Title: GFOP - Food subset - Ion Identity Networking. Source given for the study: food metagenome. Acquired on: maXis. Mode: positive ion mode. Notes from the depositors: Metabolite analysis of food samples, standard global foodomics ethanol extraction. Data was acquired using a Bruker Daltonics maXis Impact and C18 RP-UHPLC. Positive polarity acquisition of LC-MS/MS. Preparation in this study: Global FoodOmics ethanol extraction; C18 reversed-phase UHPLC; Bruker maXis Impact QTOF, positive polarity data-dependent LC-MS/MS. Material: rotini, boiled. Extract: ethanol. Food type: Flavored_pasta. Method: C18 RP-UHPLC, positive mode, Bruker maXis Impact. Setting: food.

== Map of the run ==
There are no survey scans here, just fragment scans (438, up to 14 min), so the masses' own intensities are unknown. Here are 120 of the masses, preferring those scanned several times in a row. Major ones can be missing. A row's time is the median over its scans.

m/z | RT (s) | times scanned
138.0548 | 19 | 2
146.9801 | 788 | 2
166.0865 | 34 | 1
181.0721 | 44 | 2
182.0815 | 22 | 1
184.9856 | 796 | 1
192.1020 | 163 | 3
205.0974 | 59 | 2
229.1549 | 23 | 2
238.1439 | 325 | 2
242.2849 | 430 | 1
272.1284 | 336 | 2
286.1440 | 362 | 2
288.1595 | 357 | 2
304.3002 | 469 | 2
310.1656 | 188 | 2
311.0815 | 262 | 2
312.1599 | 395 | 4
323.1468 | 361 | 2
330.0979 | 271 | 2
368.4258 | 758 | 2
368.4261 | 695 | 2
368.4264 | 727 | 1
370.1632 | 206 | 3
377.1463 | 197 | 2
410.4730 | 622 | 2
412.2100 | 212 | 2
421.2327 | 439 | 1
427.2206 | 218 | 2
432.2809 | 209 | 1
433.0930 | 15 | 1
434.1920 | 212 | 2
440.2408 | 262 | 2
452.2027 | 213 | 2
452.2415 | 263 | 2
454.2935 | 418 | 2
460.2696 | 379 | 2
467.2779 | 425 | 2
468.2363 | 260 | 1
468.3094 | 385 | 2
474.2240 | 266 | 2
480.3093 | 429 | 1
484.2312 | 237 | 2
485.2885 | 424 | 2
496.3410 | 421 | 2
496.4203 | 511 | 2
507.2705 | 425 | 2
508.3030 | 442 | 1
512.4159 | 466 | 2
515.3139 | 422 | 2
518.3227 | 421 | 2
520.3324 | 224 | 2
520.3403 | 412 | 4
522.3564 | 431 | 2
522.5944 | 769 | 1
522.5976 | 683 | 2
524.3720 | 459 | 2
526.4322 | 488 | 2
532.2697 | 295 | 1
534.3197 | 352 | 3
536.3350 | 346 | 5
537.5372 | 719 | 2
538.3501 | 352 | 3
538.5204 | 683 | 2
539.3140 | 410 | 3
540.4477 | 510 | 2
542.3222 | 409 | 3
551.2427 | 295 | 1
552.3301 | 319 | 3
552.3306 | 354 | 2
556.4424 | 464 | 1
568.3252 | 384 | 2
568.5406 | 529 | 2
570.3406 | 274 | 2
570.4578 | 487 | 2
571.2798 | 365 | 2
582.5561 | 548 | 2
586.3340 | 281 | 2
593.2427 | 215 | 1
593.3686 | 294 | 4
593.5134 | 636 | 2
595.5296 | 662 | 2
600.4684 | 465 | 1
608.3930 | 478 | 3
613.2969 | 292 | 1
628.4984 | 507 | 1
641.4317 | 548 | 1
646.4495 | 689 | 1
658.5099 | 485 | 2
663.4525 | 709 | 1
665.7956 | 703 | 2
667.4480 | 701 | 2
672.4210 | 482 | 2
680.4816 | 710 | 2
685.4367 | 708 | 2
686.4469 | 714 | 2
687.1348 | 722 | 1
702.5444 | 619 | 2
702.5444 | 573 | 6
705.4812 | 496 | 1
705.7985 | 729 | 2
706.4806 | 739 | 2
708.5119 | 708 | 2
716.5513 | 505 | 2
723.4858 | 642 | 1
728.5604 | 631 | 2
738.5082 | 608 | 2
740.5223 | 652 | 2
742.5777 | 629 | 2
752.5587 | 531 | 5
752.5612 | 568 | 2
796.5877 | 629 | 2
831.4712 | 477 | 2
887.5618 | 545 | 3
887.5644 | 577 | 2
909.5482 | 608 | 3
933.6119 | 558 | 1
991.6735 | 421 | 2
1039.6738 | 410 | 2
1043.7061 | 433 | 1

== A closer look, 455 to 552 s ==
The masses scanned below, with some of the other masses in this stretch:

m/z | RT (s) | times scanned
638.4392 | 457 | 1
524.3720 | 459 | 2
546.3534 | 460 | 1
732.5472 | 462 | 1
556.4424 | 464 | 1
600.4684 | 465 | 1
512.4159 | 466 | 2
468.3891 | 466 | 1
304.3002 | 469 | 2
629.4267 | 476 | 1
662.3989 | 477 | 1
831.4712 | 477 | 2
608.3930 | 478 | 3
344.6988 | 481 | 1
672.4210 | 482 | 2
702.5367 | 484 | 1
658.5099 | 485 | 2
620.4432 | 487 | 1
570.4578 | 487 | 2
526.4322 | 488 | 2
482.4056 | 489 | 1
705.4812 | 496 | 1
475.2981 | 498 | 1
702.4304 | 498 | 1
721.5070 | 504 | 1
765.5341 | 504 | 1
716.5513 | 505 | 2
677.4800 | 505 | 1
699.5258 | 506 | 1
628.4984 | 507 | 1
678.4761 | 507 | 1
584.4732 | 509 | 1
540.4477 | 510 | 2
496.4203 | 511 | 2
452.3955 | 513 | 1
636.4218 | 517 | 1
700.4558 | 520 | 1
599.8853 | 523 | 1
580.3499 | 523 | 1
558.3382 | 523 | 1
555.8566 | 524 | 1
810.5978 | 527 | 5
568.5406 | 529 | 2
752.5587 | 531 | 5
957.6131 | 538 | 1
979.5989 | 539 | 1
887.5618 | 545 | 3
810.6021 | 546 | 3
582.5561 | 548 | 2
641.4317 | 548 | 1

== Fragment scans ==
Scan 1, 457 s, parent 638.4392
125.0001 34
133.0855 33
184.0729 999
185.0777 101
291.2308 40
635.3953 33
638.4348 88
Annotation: Tentatively the lipid PC O-24:1;O2 (C32H64NO9P, [M+H]+). Estimated probability 0.73.
Assigned peaks:
- 291.2308 C19H31O2+
- 638.4348 C32H65NO9P+ precursor

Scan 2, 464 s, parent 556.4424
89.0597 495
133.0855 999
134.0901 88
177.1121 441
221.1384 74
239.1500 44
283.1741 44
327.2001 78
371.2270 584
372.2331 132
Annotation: [M+NH4]+ of C28H58O9; probably Octaethylene glycol monododecyl ether, CCCCCCCCCCCCOCCOCCOCCOCCOCCOCCOCCOCCO or a near isomer. Estimated probability 0.73. Likely class: Organooxygen compounds.
Assigned peaks:
- 89.0597 C4H9O2+
- 133.0855 C6H13O3+
- 177.1121 C8H17O4+
- 221.1384 C10H21O5+
- 283.1741 C12H27O7+
- 327.2001 C14H31O8+
- 371.2270 C16H35O9+

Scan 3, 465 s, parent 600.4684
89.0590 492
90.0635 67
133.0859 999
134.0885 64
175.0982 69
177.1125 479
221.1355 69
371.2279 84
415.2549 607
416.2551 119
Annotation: [M+NH4]+ of C30H62O10; probably Polidocanol, CCCCCCCCCCCCOCCOCCOCCOCCOCCOCCOCCOCCOCCO or a near isomer. Estimated probability 0.73. Likely class: Organooxygen compounds.
Assigned peaks:
- 89.0590 C4H9O2+
- 133.0859 C6H13O3+
- 177.1125 C8H17O4+
- 371.2279 C16H35O9+
- 415.2549 C18H39O10+

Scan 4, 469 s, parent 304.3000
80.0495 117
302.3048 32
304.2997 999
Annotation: [M]+ of C21H38N: Cetylpyridinium, CCCCCCCCCCCCCCCC[n+]1ccccc1, or an isomer much like it. Estimated probability 0.93.
Assigned peaks:
- 80.0495 C5H6N+
- 304.2997 C21H38N+ precursor

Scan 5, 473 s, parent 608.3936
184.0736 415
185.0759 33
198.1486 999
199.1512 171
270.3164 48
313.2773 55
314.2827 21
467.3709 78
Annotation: Composition C30H59NO9P+; not identified further. Estimated probability 0.99. Likely class: Glycerophospholipids.
Assigned peaks:
- 198.1486 C11H20NO2+
- 270.3164 C18H40N+
- 467.3709 C28H51O5+

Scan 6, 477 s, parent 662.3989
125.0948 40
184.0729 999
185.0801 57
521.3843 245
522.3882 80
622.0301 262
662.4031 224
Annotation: Candidate ion formulas, none certain: C33H57N3NaO9+ 0.24.

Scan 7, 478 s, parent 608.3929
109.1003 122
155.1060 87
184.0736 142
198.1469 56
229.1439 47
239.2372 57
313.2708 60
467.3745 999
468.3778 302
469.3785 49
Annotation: Composition C30H59NO9P+; not identified further. Estimated probability 1.00. Likely class: Glycerophospholipids.
Assigned peaks:
- 109.1003 C8H13+
- 155.1060 C9H15O2+
- 229.1439 C12H21O4+
- 239.2372 C16H31O+
- 467.3745 C28H51O5+

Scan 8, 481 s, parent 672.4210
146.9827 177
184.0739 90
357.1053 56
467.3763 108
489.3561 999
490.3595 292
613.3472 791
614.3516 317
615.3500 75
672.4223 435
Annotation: [M+Na]+ of PC 25:1;O, C33H64NO9P. Estimated probability 0.98.
Assigned peaks:
- 146.9827 C2H5NaO4P+
- 613.3472 C30H55NaO9P+ (loss of C3H9N)
- 672.4223 C33H64NNaO9P+ precursor

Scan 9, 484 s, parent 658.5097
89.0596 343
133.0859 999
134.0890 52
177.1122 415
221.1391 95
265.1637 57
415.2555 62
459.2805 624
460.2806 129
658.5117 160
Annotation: Likely formula C33H68O11 ([M+NH4]+, ion C33H72NO11+). Estimated probability 0.89. Likely class: Organooxygen compounds.
Structure candidates for C33H68O11 [M+NH4]+, most likely first:
- CCCCCCCCCCCC(C)OCCOCCOCCOCCOCCOCCOCCOCCOCCOCCO 0.13
- C13-Alcohol-10-ethoxylate, CCCCCCCCCCCCCOCCOCCOCCOCCOCCOCCOCCOCCOCCOCCO 0.11
- not listed 0.76
Assigned peaks:
- 89.0596 C4H9O2+
- 133.0859 C6H13O3+
- 177.1122 C8H17O4+
- 221.1391 C10H21O5+
- 265.1637 C12H25O6+
- 415.2555 C18H39O10+
- 459.2805 C20H43O11+
- 658.5117 C33H72NO11+ precursor

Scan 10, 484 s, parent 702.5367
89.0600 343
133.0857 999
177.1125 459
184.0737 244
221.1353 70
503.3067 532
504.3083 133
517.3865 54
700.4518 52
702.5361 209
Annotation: Tentative composition C35H76NO12+. Estimated probability 0.63.
Structure candidates for C35H72O12 [M+NH4]+, most likely first:
- CCCCCCCCCCCCCOCCOCCOCCOCCOCCOCCOCCOCCOCCOCCOCCO 0.26
- CCCCCCCCCCCC(C)OCCOCCOCCOCCOCCOCCOCCOCCOCCOCCOCCO (in silico) 0.04
- not listed 0.70
Assigned peaks:
- 89.0600 C4H9O2+
- 133.0857 C6H13O3+
- 177.1125 C8H17O4+
- 503.3067 C22H47O12+
- 702.5361 C35H76NO12+ precursor

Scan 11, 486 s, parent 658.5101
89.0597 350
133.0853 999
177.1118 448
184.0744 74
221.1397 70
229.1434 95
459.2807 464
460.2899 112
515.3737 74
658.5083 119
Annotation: Likely formula C33H68O11 ([M+NH4]+, ion C33H72NO11+). Estimated probability 0.89. Likely class: Organooxygen compounds.
Structure candidates for C33H68O11 [M+NH4]+, most likely first:
- CCCCCCCCCCCC(C)OCCOCCOCCOCCOCCOCCOCCOCCOCCOCCO 0.13
- C13-Alcohol-10-ethoxylate, CCCCCCCCCCCCCOCCOCCOCCOCCOCCOCCOCCOCCOCCOCCO 0.11
- not listed 0.76
Assigned peaks:
- 89.0597 C4H9O2+
- 133.0853 C6H13O3+
- 177.1118 C8H17O4+
- 229.1434 C12H21O4+
- 459.2807 C20H43O11+
- 658.5083 C33H72NO11+ precursor

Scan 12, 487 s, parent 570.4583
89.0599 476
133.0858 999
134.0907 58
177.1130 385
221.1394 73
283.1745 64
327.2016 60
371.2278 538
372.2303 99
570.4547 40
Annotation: Likely formula C29H60O9 ([M+NH4]+, ion C29H64NO9+). Estimated probability 0.95. Likely class: Organooxygen compounds.
Structure candidates for C29H60O9 [M+NH4]+, most likely first:
- CCCCCCCCCCCC(C)OCCOCCOCCOCCOCCOCCOCCOCCO 0.26
- CCCCCCCCCCCCCOCCOCCOCCOCCOCCOCCOCCOCCO 0.14
- CCCCCCCCCCC(CC)OCCOCCOCCOCCOCCOCCOCCOCCO (in silico) 0.04
- CCCCCCC(CCCCCC)OCCOCCOCCOCCOCCOCCOCCOCCO (in silico) 0.03
- not listed 0.53
Assigned peaks:
- 89.0599 C4H9O2+
- 133.0858 C6H13O3+
- 177.1130 C8H17O4+
- 283.1745 C12H27O7+
- 327.2016 C14H31O8+
- 371.2278 C16H35O9+
- 570.4547 C29H64NO9+ precursor

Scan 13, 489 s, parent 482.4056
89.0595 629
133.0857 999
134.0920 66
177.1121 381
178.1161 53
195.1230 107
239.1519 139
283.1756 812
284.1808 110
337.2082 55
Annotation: Likely formula C25H52O7 ([M+NH4]+, ion C25H56NO7+). Estimated probability 0.88. Likely class: Organooxygen compounds.
Structure candidates for C25H52O7 [M+NH4]+, most likely first:
- CCCCCCCCCCCCCOCCOCCOCCOCCOCCOCCO 0.24
- CCCCCCCCCCCC(C)OCCOCCOCCOCCOCCOCCO (in silico) 0.08
- not listed 0.68
Assigned peaks:
- 195.1230 C8H19O5+
- 283.1756 C12H27O7+

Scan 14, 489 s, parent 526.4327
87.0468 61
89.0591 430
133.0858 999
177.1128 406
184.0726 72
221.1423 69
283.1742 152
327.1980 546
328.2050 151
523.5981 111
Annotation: Likely formula C27H56O8 ([M+NH4]+, ion C27H60NO8+). Estimated probability 0.97. Likely class: Organooxygen compounds.
Structure candidates for C27H56O8 [M+NH4]+, most likely first:
- CCCCCCCCCCCCCOCCOCCOCCOCCOCCOCCOCCO 0.19
- CCCCCCCCCCCC(C)OCCOCCOCCOCCOCCOCCOCCO (in silico) 0.10
- not listed 0.71
Assigned peaks:
- 283.1742 C12H27O7+

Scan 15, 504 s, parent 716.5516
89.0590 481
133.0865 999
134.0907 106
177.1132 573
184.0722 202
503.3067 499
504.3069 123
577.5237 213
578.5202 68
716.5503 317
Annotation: Likely formula C36H74O12 ([M+NH4]+, ion C36H78NO12+). Estimated probability 0.73. Likely class: Organooxygen compounds.
Structure candidates for C36H74O12 [M+NH4]+, most likely first:
- CCCCCCCCCCCCCCOCCOCCOCCOCCOCCOCCOCCOCCOCCOCCOCCO 0.46
- not listed 0.54
Assigned peaks:
- 89.0590 C4H9O2+
- 133.0865 C6H13O3+
- 503.3067 C22H47O12+
- 716.5503 C36H78NO12+ precursor

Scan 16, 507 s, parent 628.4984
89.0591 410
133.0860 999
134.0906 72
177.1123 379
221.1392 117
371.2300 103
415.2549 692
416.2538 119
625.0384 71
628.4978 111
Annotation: Likely formula C32H66O10 ([M+NH4]+, ion C32H70NO10+). Estimated probability 0.77. Likely class: Organooxygen compounds.
Structure candidates for C32H66O10 [M+NH4]+, most likely first:
- CCCCCCCCCCCCCCOCCOCCOCCOCCOCCOCCOCCOCCOCCO 0.29
- CCCCCCCCCCCCC(C)OCCOCCOCCOCCOCCOCCOCCOCCOCCO (in silico) 0.04
- not listed 0.67
Assigned peaks:
- 89.0591 C4H9O2+
- 133.0860 C6H13O3+
- 177.1123 C8H17O4+
- 221.1392 C10H21O5+
- 415.2549 C18H39O10+
- 628.4978 C32H70NO10+ precursor

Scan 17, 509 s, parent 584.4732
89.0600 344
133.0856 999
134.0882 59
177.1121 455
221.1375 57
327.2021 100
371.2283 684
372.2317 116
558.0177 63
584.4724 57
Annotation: Tentative composition C30H66NO9+. Estimated probability 0.66. Likely class: Organooxygen compounds.
Structure candidates for C30H62O9 [M+NH4]+, most likely first:
- CCCCCCCCCCCCCCOCCOCCOCCOCCOCCOCCOCCOCCO 0.47
- not listed 0.53
Assigned peaks:
- 89.0600 C4H9O2+
- 133.0856 C6H13O3+
- 177.1121 C8H17O4+
- 221.1375 C10H21O5+
- 327.2021 C14H31O8+
- 371.2283 C16H35O9+
- 584.4724 C30H66NO9+ precursor

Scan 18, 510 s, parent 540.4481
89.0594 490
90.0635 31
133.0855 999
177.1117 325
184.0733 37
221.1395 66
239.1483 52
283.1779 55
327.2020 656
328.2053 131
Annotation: Tentatively CCCCCCCCCCCCCCOCCOCCOCCOCCOCCOCCOCCO or a related isomer (C28H58O8, [M+NH4]+). Estimated probability 0.59. Likely class: Organooxygen compounds.
Assigned peaks:
- 239.1483 C10H23O6+
- 327.2020 C14H31O8+

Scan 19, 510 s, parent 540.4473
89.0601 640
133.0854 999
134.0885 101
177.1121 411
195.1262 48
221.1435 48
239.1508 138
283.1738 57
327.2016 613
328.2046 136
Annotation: Likely formula C28H58O8 ([M+NH4]+, ion C28H62NO8+). Estimated probability 0.81. Likely class: Organooxygen compounds.
Structure candidates for C28H58O8 [M+NH4]+, most likely first:
- CCCCCCCCCCCCCCOCCOCCOCCOCCOCCOCCOCCO 0.51
- CCCCCCCCCCCCC(C)OCCOCCOCCOCCOCCOCCOCCO (in silico) 0.03
- not listed 0.46
Assigned peaks:
- 239.1508 C13H21NO3+•
- 283.1738 C12H27O7+
- 327.2016 C14H31O8+

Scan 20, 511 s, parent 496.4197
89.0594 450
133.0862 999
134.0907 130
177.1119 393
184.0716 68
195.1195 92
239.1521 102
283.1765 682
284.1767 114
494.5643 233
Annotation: Likely formula C26H54O7 ([M+NH4]+, ion C26H58NO7+). Estimated probability 0.89.

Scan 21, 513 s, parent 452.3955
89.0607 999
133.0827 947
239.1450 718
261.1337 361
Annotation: Tentative composition C24H54NO6+. This spectrum alone may not be enough to confirm it.

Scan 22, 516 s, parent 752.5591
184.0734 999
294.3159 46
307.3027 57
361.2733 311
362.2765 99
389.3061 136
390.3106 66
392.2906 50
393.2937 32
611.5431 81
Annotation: Composition C43H79NO7P+; not identified further. Estimated probability 0.98. Likely class: Glycerophospholipids.
Assigned peaks:
- 294.3159 C20H40N+
- 361.2733 C23H37O3+
- 389.3061 C25H41O3+
- 392.2906 C20H43NO4P+

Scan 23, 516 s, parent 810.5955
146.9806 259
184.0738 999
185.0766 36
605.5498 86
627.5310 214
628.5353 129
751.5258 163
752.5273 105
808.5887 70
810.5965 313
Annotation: Composition C44H86NNaO8P+; not identified further. Estimated probability 0.95. Likely class: Glycerophospholipids.
Assigned peaks:
- 627.5310 C39H72NaO4+
- 751.5258 C41H77NaO8P+ (loss of C3H9N)
- 810.5965 C44H86NNaO8P+ precursor

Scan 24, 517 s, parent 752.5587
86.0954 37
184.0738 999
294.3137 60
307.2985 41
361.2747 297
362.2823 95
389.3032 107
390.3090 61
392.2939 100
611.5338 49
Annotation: Composition C43H79NO7P+; not identified further. Estimated probability 0.95. Likely class: Glycerophospholipids.
Assigned peaks:
- 307.2985 C21H39O+
- 361.2747 C23H37O3+
- 389.3032 C25H41O3+

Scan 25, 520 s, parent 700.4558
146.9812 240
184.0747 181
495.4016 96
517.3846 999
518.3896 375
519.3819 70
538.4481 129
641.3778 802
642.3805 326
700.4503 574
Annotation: Likely formula C35H68NO9P ([M+Na]+, ion C35H68NNaO9P+). Estimated probability 0.96. Likely class: Glycerophospholipids.
Assigned peaks:
- 146.9812 C2H5NaO4P+
- 495.4016 C28H56NaO5+
- 517.3846 C30H54NaO5+
- 641.3778 C32H59NaO9P+ (loss of C3H9N)
- 700.4503 C35H68NNaO9P+ precursor

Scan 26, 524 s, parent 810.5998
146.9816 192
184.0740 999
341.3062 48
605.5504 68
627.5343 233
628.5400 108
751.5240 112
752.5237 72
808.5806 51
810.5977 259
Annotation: Composition C44H86NNaO8P+; not identified further. Estimated probability 0.95. Likely class: Glycerophospholipids.
Assigned peaks:
- 146.9816 C2H5NaO4P+
- 341.3062 C21H41O3+
- 751.5240 C41H77NaO8P+ (loss of C3H9N)
- 810.5977 C44H86NNaO8P+ precursor

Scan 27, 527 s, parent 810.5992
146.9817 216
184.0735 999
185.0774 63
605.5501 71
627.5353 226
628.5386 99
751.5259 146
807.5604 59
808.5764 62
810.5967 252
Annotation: Composition C44H86NNaO8P+; not identified further. Estimated probability 0.95. Likely class: Glycerophospholipids.
Assigned peaks:
- 146.9817 C2H5NaO4P+
- 627.5353 C41H71O4+
- 751.5259 C41H77NaO8P+ (loss of C3H9N)
- 810.5967 C44H86NNaO8P+ precursor

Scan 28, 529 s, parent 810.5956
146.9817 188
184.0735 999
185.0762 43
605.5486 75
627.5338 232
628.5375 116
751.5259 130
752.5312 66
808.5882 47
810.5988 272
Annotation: Composition C44H86NNaO8P+; not identified further. Estimated probability 0.95. Likely class: Glycerophospholipids.
Assigned peaks:
- 146.9817 C2H5NaO4P+
- 751.5259 C41H77NaO8P+ (loss of C3H9N)
- 810.5988 C44H86NNaO8P+ precursor

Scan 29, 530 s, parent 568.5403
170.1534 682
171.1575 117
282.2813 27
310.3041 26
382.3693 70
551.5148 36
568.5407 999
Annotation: Candidate ion formulas, none certain: C34H70N3O3+ 0.51. The first would be C34H69N3O3 as [M+H]+. Assuming C34H70N3O3+: assigned product ions: 551.5148 C34H67N2O3+, 382.3693 C24H48NO2+, 170.1534 C10H20NO+.

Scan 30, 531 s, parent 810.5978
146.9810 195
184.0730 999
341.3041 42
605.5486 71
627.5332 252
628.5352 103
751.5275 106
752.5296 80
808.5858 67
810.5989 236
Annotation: Composition C44H86NNaO8P+; not identified further. Estimated probability 0.95. Likely class: Glycerophospholipids.
Assigned peaks:
- 146.9810 C2H5NaO4P+
- 341.3041 C21H41O3+
- 751.5275 C41H77NaO8P+ (loss of C3H9N)
- 810.5989 C44H86NNaO8P+ precursor

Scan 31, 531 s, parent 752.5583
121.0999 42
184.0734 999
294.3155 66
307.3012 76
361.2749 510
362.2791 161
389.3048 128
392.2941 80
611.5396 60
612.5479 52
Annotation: Composition C43H79NO7P+; not identified further. Estimated probability 0.99. Likely class: Glycerophospholipids.
Assigned peaks:
- 294.3155 C20H40N+
- 361.2749 C23H37O3+
- 389.3048 C25H41O3+
- 611.5396 C41H71O3+
- 612.5479 C37H75NO3P+

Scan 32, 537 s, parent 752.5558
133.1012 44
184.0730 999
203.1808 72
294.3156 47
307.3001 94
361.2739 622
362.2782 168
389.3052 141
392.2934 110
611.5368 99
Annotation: Composition C43H79NO7P+; not identified further. Estimated probability 0.99. Likely class: Glycerophospholipids.
Assigned peaks:
- 133.1012 C10H13+
- 294.3156 C20H40N+
- 307.3001 C21H39O+
- 361.2739 C23H37O3+
- 389.3052 C25H41O3+
- 611.5368 C41H71O3+

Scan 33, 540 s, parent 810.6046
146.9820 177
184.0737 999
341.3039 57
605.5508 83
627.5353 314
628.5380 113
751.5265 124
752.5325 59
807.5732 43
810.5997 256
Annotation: Composition C44H86NNaO8P+; not identified further. Estimated probability 0.95. Likely class: Glycerophospholipids.
Assigned peaks:
- 146.9820 C2H5NaO4P+
- 341.3039 C21H41O3+
- 605.5508 C39H73O4+
- 627.5353 C41H71O4+
- 751.5265 C41H77NaO8P+ (loss of C3H9N)
- 810.5997 C44H86NNaO8P+ precursor

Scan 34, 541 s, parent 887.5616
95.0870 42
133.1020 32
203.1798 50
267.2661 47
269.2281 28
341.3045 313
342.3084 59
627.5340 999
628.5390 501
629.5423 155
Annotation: Probably PI 36:1, C45H85O13P, as [M+Na]+. Another ion of the same compound would help confirm this. Estimated probability 0.82.
Assigned peaks:
- 203.1798 C15H23+
- 341.3045 C21H41O3+

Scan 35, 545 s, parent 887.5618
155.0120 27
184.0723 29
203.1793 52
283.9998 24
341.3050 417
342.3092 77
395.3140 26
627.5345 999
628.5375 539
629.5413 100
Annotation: Likely formula C47H83O13P ([M+H]+, ion C47H84O13P+). Estimated probability 0.99. Likely class: Glycerophospholipids.
Assigned peaks:
- 203.1793 C15H23+
- 341.3050 C21H41O3+
- 627.5345 C41H71O4+

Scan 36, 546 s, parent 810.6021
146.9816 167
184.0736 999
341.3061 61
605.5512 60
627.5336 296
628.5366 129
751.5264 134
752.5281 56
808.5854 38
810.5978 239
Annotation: Composition C44H86NNaO8P+; not identified further. Estimated probability 0.95. Likely class: Glycerophospholipids.
Assigned peaks:
- 146.9816 C2H5NaO4P+
- 341.3061 C21H41O3+
- 605.5512 C39H73O4+
- 751.5264 C41H77NaO8P+ (loss of C3H9N)
- 810.5978 C44H86NNaO8P+ precursor

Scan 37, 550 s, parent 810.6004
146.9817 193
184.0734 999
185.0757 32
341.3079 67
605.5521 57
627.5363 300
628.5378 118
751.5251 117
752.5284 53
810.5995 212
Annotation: Composition C44H86NNaO8P+; not identified further. Estimated probability 0.95. Likely class: Glycerophospholipids.
Assigned peaks:
- 146.9817 C2H5NaO4P+
- 605.5521 C39H73O4+
- 627.5363 C41H71O4+
- 751.5251 C41H77NaO8P+ (loss of C3H9N)
- 810.5995 C44H86NNaO8P+ precursor

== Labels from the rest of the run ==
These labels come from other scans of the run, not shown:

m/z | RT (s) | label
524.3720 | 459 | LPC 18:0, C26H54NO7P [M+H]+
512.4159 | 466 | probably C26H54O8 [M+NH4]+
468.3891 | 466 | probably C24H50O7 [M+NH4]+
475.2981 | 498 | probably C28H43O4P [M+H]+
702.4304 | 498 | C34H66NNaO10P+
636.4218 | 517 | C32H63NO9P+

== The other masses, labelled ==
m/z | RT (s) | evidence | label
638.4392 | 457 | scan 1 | tentatively PC O-24:1;O2, C32H64NO9P [M+H]+
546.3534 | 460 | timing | probably [M+Na]+ of the molecule that gives 524.3720 (LPC 18:0)
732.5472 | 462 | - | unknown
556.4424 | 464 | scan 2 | likely Octaethylene glycol monododecyl ether or an isomer, C28H58O9 [M+NH4]+, usually a lab contaminant
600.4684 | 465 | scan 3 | likely Polidocanol or an isomer, C30H62O10 [M+NH4]+, usually a lab contaminant
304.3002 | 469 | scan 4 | Cetylpyridinium or an isomer, C21H38N [M]+, usually a lab contaminant
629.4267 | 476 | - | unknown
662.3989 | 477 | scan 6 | unknown
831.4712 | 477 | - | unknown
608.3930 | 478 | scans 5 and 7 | C30H59NO9P+
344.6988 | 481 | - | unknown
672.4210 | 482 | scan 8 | PC 25:1;O, C33H64NO9P [M+Na]+
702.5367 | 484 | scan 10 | tentatively C35H76NO12+
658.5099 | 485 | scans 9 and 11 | probably C33H68O11 [M+NH4]+
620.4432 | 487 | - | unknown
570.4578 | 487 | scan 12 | probably C29H60O9 [M+NH4]+
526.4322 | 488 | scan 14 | probably C27H56O8 [M+NH4]+
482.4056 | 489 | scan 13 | probably C25H52O7 [M+NH4]+
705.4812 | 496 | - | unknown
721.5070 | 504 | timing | probably [M+Na]+ of the molecule that gives 716.5513 (C36H74O12)
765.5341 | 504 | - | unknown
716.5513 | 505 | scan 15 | probably C36H74O12 [M+NH4]+
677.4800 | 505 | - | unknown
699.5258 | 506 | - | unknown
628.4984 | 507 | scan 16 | probably C32H66O10 [M+NH4]+, in a PEG-type series, so probably a contaminant
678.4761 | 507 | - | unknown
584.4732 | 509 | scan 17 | tentatively C30H66NO9+, in a PEG-type series, so probably a contaminant
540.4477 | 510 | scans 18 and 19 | tentatively CCCCCCCCCCCCCCOCCOCCOCCOCCOCCOCCOCCO or an isomer, C28H58O8 [M+NH4]+, usually a lab contaminant
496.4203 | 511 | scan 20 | probably C26H54O7 [M+NH4]+, in a PEG-type series, so probably a contaminant
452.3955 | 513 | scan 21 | tentatively C24H54NO6+, in a PEG-type series, so probably a contaminant
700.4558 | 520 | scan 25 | probably C35H68NO9P [M+Na]+
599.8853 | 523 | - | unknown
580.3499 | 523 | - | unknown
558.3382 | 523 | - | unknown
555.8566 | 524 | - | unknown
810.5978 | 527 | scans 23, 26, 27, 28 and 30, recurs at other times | C44H86NNaO8P+ (perhaps background, or a peak's tail)
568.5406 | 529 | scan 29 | unknown
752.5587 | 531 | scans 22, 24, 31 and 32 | C43H79NO7P+
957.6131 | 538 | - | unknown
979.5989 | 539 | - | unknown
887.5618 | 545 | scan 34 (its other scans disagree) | likely PI 36:1, C45H85O13P [M+Na]+
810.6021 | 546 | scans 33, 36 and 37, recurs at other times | C44H86NNaO8P+ (perhaps background, or a peak's tail)
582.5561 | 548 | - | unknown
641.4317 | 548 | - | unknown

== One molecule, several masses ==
- At 459 s, 2 masses probably come from one molecule, LPC 18:0 (C26H54NO7P): 524.3720 [M+H]+ and 546.3534 [M+Na]+.
- At 505 s, 2 masses probably come from one molecule, C36H74O12: 716.5513 [M+NH4]+ and 721.5070 [M+Na]+.